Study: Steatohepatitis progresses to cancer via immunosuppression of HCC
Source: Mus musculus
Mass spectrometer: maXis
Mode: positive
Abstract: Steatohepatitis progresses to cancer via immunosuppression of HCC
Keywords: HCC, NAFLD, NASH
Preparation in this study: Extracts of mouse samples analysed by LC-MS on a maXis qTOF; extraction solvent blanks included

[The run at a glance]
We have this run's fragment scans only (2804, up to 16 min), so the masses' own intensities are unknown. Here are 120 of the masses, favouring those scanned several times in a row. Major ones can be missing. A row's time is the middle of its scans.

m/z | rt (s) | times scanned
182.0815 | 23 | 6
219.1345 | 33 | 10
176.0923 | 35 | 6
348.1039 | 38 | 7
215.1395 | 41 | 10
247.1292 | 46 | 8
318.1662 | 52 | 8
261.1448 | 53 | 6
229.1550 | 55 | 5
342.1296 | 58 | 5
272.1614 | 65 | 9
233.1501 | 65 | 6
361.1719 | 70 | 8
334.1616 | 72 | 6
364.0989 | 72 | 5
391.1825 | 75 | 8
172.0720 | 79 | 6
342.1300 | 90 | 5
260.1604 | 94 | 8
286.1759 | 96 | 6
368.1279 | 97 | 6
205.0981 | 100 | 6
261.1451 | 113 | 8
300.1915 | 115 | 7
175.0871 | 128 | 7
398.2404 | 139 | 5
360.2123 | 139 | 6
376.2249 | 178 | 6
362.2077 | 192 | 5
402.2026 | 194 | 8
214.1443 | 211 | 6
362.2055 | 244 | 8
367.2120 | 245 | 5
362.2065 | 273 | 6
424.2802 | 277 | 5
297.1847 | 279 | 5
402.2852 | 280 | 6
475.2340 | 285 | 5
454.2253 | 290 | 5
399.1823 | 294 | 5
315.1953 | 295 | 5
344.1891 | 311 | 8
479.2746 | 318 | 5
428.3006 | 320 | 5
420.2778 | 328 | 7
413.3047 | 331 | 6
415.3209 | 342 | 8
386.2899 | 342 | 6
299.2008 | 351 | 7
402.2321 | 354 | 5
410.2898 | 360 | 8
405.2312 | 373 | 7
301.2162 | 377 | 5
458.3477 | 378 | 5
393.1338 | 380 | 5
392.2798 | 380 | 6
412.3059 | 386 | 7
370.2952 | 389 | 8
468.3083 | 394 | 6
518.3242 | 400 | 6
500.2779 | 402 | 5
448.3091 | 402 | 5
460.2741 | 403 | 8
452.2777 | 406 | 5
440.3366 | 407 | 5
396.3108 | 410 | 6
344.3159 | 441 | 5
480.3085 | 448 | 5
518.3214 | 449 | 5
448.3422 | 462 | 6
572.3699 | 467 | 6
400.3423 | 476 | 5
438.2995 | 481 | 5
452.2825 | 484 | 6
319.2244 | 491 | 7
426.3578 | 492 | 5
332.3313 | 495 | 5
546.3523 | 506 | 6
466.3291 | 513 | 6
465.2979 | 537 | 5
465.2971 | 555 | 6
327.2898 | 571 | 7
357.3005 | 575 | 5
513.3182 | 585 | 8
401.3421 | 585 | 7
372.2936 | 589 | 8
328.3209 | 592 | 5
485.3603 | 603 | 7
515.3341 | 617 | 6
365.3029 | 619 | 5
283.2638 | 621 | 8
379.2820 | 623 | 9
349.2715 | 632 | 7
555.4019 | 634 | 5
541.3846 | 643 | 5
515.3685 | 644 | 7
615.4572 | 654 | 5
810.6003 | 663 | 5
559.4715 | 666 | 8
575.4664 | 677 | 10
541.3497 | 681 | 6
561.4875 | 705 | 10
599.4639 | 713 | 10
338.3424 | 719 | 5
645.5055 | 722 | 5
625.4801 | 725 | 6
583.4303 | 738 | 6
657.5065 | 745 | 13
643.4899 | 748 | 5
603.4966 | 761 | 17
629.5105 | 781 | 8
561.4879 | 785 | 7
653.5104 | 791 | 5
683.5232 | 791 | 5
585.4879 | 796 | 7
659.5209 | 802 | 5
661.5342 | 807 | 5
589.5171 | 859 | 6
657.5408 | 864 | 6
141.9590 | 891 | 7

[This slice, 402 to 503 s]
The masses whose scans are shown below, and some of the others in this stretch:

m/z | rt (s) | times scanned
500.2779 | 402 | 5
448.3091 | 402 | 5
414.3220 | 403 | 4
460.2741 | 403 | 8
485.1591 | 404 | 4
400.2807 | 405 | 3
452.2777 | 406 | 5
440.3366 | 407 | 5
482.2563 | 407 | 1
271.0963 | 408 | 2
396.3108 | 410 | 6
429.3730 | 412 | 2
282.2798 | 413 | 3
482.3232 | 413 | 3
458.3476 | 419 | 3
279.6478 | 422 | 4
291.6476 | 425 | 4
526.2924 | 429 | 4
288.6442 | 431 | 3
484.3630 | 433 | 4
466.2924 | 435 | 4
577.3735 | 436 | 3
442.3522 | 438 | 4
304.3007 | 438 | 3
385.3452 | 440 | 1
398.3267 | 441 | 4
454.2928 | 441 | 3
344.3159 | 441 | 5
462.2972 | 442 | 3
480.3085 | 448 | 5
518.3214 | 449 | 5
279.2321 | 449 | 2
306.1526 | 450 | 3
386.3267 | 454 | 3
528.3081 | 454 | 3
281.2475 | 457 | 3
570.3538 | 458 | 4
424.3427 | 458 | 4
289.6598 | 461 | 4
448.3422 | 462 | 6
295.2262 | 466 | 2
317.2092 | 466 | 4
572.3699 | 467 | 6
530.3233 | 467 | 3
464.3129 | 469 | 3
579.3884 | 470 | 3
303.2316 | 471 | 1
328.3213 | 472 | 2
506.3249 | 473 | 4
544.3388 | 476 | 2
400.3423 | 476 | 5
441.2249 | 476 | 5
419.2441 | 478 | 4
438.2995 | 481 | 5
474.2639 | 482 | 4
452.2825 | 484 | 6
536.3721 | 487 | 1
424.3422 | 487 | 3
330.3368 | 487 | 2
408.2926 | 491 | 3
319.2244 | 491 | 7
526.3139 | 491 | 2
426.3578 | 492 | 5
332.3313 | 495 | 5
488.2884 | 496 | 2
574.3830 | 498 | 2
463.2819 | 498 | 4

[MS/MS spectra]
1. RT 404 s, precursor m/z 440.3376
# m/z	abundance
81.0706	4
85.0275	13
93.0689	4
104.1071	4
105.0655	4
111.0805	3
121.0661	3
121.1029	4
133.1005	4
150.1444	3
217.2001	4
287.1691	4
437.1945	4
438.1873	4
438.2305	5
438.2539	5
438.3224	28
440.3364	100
Best ion formula, uncertain: C25H46NO5+.

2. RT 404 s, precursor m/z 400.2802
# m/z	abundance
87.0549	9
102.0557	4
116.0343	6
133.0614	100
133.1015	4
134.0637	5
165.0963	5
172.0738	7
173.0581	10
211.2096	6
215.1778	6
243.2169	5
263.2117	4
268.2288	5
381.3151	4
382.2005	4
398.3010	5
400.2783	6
Tentatively CCCCCCCCCCCCCC(=O)NCC(=O)NC(CC(N)=O)C(=O)O or a related isomer (C20H37N3O5, [M+H]+). Confidence 0.68. Likely class: Carboxylic acids and derivatives.
Peaks: 87.0549 C3H7N2O+; 102.0557 C4H8NO2+; 116.0343 C4H6NO3+; 133.0614 C4H9N2O3+; 133.1015 C10H13+; 173.0581 C9H7N3O+•; 263.2117 C16H27N2O+; 400.2783 C20H38N3O5+ precursor

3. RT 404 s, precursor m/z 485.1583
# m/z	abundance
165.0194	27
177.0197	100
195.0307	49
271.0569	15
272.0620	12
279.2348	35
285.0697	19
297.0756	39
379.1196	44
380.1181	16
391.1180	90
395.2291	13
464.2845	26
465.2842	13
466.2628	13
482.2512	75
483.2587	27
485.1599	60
Ion formula C29H25O7+; adduct and structure open. This scan alone may not settle the call.

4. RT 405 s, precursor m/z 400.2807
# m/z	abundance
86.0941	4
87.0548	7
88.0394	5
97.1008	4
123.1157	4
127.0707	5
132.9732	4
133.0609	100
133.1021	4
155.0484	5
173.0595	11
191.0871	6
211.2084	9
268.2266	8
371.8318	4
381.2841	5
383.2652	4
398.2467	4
Likely CCCCCCCCCCCCCC(=O)NCC(=O)NC(CC(N)=O)C(=O)O or a close isomer (C20H37N3O5, [M+H]+). Confidence 0.71. Likely class: Carboxylic acids and derivatives.
Peaks: 87.0548 C3H7N2O+; 88.0394 C3H6NO2+; 133.0609 C4H9N2O3+; 155.0484 C11H7O+; 173.0595 C11H9O2+; 268.2266 C16H30NO2+

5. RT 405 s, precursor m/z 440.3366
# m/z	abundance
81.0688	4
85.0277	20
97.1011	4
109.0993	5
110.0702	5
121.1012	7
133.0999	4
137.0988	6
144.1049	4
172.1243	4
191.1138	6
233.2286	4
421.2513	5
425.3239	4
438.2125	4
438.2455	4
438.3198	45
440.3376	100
Best ion formula, uncertain: C25H46NO5+.

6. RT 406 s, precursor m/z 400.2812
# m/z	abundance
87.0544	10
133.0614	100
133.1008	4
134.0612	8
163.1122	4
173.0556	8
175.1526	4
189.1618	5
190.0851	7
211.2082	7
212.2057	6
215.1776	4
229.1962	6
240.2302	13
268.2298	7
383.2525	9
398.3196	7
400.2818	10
Tentatively CCCCCCCCCCCCCC(=O)NCC(=O)NC(CC(N)=O)C(=O)O or a related isomer (C20H37N3O5, [M+H]+). This scan alone may not settle the call. Confidence 0.66.
Peaks: 87.0544 C3H7N2O+; 133.0614 C4H9N2O3+; 133.1008 C10H13+; 163.1122 C11H15O+; 173.0556 C6H9N2O4+; 229.1962 C17H25+; 383.2525 C20H35N2O5+; 400.2818 C20H38N3O5+ precursor

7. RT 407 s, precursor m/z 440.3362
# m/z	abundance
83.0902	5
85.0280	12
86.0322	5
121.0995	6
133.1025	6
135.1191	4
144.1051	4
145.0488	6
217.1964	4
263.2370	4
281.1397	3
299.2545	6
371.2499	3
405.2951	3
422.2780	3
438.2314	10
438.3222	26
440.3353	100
Best ion formula, uncertain: C25H46NO5+.

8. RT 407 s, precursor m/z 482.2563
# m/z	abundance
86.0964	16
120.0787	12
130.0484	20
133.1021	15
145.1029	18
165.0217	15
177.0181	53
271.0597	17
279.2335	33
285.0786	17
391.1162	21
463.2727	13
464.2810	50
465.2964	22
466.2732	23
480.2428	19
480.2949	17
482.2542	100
Best ion formula, uncertain: C23H41NNaO6S+. This ion alone may not settle the call.

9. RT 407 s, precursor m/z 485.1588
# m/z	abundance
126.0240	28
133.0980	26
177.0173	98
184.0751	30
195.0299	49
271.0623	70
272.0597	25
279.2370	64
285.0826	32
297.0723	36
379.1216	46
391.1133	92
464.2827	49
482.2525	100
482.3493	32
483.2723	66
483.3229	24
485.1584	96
No confident formula. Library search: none.

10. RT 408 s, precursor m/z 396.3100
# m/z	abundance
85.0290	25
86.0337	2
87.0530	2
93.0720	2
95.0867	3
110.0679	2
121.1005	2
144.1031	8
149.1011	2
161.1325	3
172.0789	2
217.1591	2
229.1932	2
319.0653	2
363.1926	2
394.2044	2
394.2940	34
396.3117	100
Ion formula C23H42NO4+; adduct and structure open.

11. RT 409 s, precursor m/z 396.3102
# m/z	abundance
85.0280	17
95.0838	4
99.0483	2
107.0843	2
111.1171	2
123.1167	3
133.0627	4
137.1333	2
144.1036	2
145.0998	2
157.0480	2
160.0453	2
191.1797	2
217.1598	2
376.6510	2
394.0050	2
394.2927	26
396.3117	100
Best ion formula, uncertain: C23H42NO4+.

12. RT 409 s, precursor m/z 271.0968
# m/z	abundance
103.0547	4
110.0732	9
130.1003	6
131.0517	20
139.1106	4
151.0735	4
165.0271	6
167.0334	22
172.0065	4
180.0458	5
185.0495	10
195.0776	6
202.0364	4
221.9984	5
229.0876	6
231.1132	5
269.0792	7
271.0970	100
Tentatively Alpinetin, COc1cc(O)cc2c1C(=O)CC(c1ccccc1)O2 or a related isomer (C16H14O4, [M+H]+).

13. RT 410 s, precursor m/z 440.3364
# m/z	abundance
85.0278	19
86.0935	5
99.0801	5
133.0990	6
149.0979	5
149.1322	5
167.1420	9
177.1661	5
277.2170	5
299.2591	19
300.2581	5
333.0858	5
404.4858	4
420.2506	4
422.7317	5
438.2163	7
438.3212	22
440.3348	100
Best ion formula, uncertain: C25H46NO5+.

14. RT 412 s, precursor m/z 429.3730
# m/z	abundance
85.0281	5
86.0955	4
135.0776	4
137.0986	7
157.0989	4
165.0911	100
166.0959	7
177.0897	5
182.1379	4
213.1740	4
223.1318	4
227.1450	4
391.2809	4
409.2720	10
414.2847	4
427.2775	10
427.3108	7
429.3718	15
Best ion formula, uncertain: C29H49O2+. Confidence 0.82.
Peaks: 85.0281 C4H5O2+; 165.0911 C10H13O2+; 429.3718 C29H49O2+ precursor

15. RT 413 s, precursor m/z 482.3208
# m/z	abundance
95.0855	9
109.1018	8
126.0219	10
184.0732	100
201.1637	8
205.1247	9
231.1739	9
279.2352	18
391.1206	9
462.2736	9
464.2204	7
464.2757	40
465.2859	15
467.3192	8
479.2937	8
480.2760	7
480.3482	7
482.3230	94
By mass alone: 109.1018 C8H13+, 95.0855 C7H11+. No confident formula. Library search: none.

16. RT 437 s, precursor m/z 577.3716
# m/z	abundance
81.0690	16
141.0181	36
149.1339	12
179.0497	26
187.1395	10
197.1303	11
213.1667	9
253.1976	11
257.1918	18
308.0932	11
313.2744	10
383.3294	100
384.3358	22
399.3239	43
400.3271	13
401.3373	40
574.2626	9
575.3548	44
Best ion formula, uncertain: C33H53O8+. This scan alone may not settle the call.

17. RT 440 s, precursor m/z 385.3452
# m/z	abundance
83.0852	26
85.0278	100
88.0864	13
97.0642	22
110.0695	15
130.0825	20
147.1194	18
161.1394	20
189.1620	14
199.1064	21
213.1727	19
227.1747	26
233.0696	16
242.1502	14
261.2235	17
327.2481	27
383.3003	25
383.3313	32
By mass alone: 161.1394 C6H17N4O+, 88.0864 C3H10N3+, 85.0278 C4H5O2+, 83.0852 C6H11+. No confident formula. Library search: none.

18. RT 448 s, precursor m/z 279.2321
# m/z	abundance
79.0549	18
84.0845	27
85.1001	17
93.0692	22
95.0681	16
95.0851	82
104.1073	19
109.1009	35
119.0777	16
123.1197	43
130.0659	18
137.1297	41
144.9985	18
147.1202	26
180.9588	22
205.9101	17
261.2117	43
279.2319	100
Ion formula C18H31O2+; adduct and structure open. Some main peaks are unassigned, so the spectrum may be mixed.

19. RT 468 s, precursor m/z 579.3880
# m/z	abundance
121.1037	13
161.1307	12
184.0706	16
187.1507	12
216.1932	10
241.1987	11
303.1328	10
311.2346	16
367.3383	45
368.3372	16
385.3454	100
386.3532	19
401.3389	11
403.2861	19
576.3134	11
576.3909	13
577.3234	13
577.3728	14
Ion formula C33H55O8+; adduct and structure open.

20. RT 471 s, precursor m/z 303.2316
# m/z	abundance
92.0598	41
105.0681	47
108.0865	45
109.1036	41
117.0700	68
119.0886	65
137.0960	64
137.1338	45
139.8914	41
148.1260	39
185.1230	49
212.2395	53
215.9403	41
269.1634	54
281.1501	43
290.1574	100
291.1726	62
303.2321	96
Best ion formula, uncertain: C20H31O2+. Some main peaks are unassigned, so the spectrum may be mixed.

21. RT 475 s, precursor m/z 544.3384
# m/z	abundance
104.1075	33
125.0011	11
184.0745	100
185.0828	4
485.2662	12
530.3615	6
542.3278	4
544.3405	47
Ion formula C26H52NNaO7P+; adduct and structure open. This scan alone may not settle the call.

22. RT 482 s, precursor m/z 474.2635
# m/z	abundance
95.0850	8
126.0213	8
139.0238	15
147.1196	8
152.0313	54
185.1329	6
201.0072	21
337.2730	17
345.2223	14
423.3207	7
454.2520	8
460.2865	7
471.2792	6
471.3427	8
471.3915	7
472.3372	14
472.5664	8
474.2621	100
Precursor loses C5H7NO3 to 345.2223. By mass alone: 95.0850 C7H11+. No confident formula. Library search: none.

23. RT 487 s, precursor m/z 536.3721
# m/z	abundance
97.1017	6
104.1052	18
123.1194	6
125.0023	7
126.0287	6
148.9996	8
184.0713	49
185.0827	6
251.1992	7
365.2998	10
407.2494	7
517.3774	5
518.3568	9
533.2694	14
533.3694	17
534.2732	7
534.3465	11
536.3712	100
Best ion formula, uncertain: C27H55NO7P+.

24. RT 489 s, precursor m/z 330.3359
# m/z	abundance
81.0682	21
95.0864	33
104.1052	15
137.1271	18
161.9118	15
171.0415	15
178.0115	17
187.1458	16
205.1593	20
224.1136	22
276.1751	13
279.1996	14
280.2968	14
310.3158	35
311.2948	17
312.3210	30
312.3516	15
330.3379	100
Best ion formula, uncertain: C20H44NO2+. Some main peaks are unassigned, so the spectrum may be mixed.

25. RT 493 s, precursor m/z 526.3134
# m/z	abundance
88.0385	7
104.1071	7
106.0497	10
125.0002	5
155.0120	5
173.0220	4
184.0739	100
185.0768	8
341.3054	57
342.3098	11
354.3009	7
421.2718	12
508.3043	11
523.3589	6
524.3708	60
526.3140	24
Tentatively the lipid LPS 18:0 (C24H48NO9P, [M+H]+). Confidence 0.56.
Peaks: 88.0385 C3H6NO2+; 104.1071 C5H14NO+; 106.0497 C3H8NO3+; 125.0002 C2H6O4P+; 173.0220 C3H10O6P+; 184.0739 C5H15NO4P+; 341.3054 C21H41O3+; 354.3009 C21H40NO3+; 421.2718 C21H42O6P+; 508.3043 C24H47NO8P+; 526.3140 C24H49NO9P+ precursor

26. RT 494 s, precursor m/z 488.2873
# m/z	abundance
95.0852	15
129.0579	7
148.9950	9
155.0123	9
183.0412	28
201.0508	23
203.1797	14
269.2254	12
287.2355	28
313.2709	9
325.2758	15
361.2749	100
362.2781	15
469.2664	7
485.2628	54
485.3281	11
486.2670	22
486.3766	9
By mass alone: 95.0852 C7H11+. No confident formula. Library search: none.

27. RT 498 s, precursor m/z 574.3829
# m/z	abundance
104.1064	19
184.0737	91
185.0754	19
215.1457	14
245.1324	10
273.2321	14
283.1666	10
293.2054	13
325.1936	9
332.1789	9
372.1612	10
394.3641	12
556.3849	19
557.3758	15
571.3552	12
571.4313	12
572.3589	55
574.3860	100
Best ion formula, uncertain: C30H57NO7P+. This scan alone may not settle the call.

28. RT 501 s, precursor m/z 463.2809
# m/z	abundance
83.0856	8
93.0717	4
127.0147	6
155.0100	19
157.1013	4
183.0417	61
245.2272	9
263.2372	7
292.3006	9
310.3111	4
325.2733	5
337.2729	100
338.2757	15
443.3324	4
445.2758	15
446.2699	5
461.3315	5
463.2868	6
Likely CCCCCC=CCC=CCCCCCCCC(=O)OCC(O)COP(=O)(O)OCC or a close isomer (C23H43O7P, [M+H]+). Confidence 0.71. Likely class: Glycerophospholipids.
Peaks: 83.0856 C6H11+; 127.0147 C2H8O4P+; 155.0100 C3H8O5P+; 157.1013 C12H13+; 183.0417 C5H12O5P+; 245.2272 C18H29+; 263.2372 C18H31O+; 325.2733 C20H37O3+; 337.2729 C21H37O3+; 463.2868 C23H44O7P+ precursor

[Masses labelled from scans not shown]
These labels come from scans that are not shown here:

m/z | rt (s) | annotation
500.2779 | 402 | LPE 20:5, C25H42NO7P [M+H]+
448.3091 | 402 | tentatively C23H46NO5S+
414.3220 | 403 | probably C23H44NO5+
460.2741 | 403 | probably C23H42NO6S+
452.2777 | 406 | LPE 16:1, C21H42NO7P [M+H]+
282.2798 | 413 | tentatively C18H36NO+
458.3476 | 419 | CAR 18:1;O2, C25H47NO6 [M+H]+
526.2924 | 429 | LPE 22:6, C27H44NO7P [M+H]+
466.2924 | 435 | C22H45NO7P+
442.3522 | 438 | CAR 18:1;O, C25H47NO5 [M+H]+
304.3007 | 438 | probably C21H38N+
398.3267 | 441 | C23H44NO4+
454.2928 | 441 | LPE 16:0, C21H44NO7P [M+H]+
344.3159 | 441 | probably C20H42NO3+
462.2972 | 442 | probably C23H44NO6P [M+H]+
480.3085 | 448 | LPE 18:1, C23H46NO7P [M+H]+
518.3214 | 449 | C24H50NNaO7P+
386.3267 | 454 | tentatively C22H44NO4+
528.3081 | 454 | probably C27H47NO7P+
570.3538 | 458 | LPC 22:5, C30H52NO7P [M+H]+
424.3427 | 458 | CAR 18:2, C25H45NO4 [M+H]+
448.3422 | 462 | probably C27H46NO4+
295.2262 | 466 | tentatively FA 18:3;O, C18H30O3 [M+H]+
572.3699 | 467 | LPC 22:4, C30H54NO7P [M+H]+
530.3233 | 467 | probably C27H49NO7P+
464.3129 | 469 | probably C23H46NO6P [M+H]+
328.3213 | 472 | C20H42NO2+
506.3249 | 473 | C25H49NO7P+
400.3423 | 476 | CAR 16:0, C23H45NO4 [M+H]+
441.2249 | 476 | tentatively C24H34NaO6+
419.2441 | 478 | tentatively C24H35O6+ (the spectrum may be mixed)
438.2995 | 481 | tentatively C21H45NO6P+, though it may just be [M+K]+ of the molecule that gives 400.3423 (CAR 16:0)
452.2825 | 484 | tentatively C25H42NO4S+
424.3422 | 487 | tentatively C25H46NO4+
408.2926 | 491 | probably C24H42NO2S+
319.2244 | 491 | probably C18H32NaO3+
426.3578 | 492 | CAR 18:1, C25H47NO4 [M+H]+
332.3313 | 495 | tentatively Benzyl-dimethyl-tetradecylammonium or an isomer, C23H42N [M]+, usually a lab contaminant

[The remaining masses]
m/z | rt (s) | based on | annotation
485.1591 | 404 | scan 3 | probably C29H25O7+
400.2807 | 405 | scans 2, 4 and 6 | likely CCCCCCCCCCCCCC(=O)NCC(=O)NC(CC(N)=O)C(=O)O or an isomer, C20H37N3O5 [M+H]+
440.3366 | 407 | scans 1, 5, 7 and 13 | tentatively C25H46NO5+
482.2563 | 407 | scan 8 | tentatively C23H41NNaO6S+
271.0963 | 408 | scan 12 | tentatively Alpinetin or an isomer, C16H14O4 [M+H]+
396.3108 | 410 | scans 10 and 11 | probably C23H42NO4+
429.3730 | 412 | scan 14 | tentatively C29H49O2+
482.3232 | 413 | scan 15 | unlabelled
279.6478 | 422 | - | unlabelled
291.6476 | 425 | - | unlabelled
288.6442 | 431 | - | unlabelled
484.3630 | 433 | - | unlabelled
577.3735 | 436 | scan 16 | tentatively C33H53O8+
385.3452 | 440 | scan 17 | unlabelled
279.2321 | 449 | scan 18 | probably C18H31O2+ (the spectrum may be mixed)
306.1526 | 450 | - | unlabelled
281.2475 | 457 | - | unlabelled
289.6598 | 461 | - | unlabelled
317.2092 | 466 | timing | probably [M+Na]+ of the molecule that gives 295.2262 (tentatively FA 18:3;O)
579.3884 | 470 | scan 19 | probably C33H55O8+
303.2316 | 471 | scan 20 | tentatively C20H31O2+ (the spectrum may be mixed)
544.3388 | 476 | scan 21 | probably C26H52NNaO7P+
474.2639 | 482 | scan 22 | unlabelled
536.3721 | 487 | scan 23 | tentatively C27H55NO7P+
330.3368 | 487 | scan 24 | tentatively C20H44NO2+ (the spectrum may be mixed)
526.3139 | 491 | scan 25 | tentatively LPS 18:0, C24H48NO9P [M+H]+
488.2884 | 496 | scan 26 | unlabelled
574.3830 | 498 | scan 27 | tentatively C30H57NO7P+
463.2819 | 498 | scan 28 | likely CCCCCC=CCC=CCCCCCCCC(=O)OCC(O)COP(=O)(O)OCC or an isomer, C23H43O7P [M+H]+

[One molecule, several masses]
- At 466 s, 2 masses probably come from one molecule, tentatively FA 18:3;O (C18H30O3): 295.2262 [M+H]+ and 317.2092 [M+Na]+.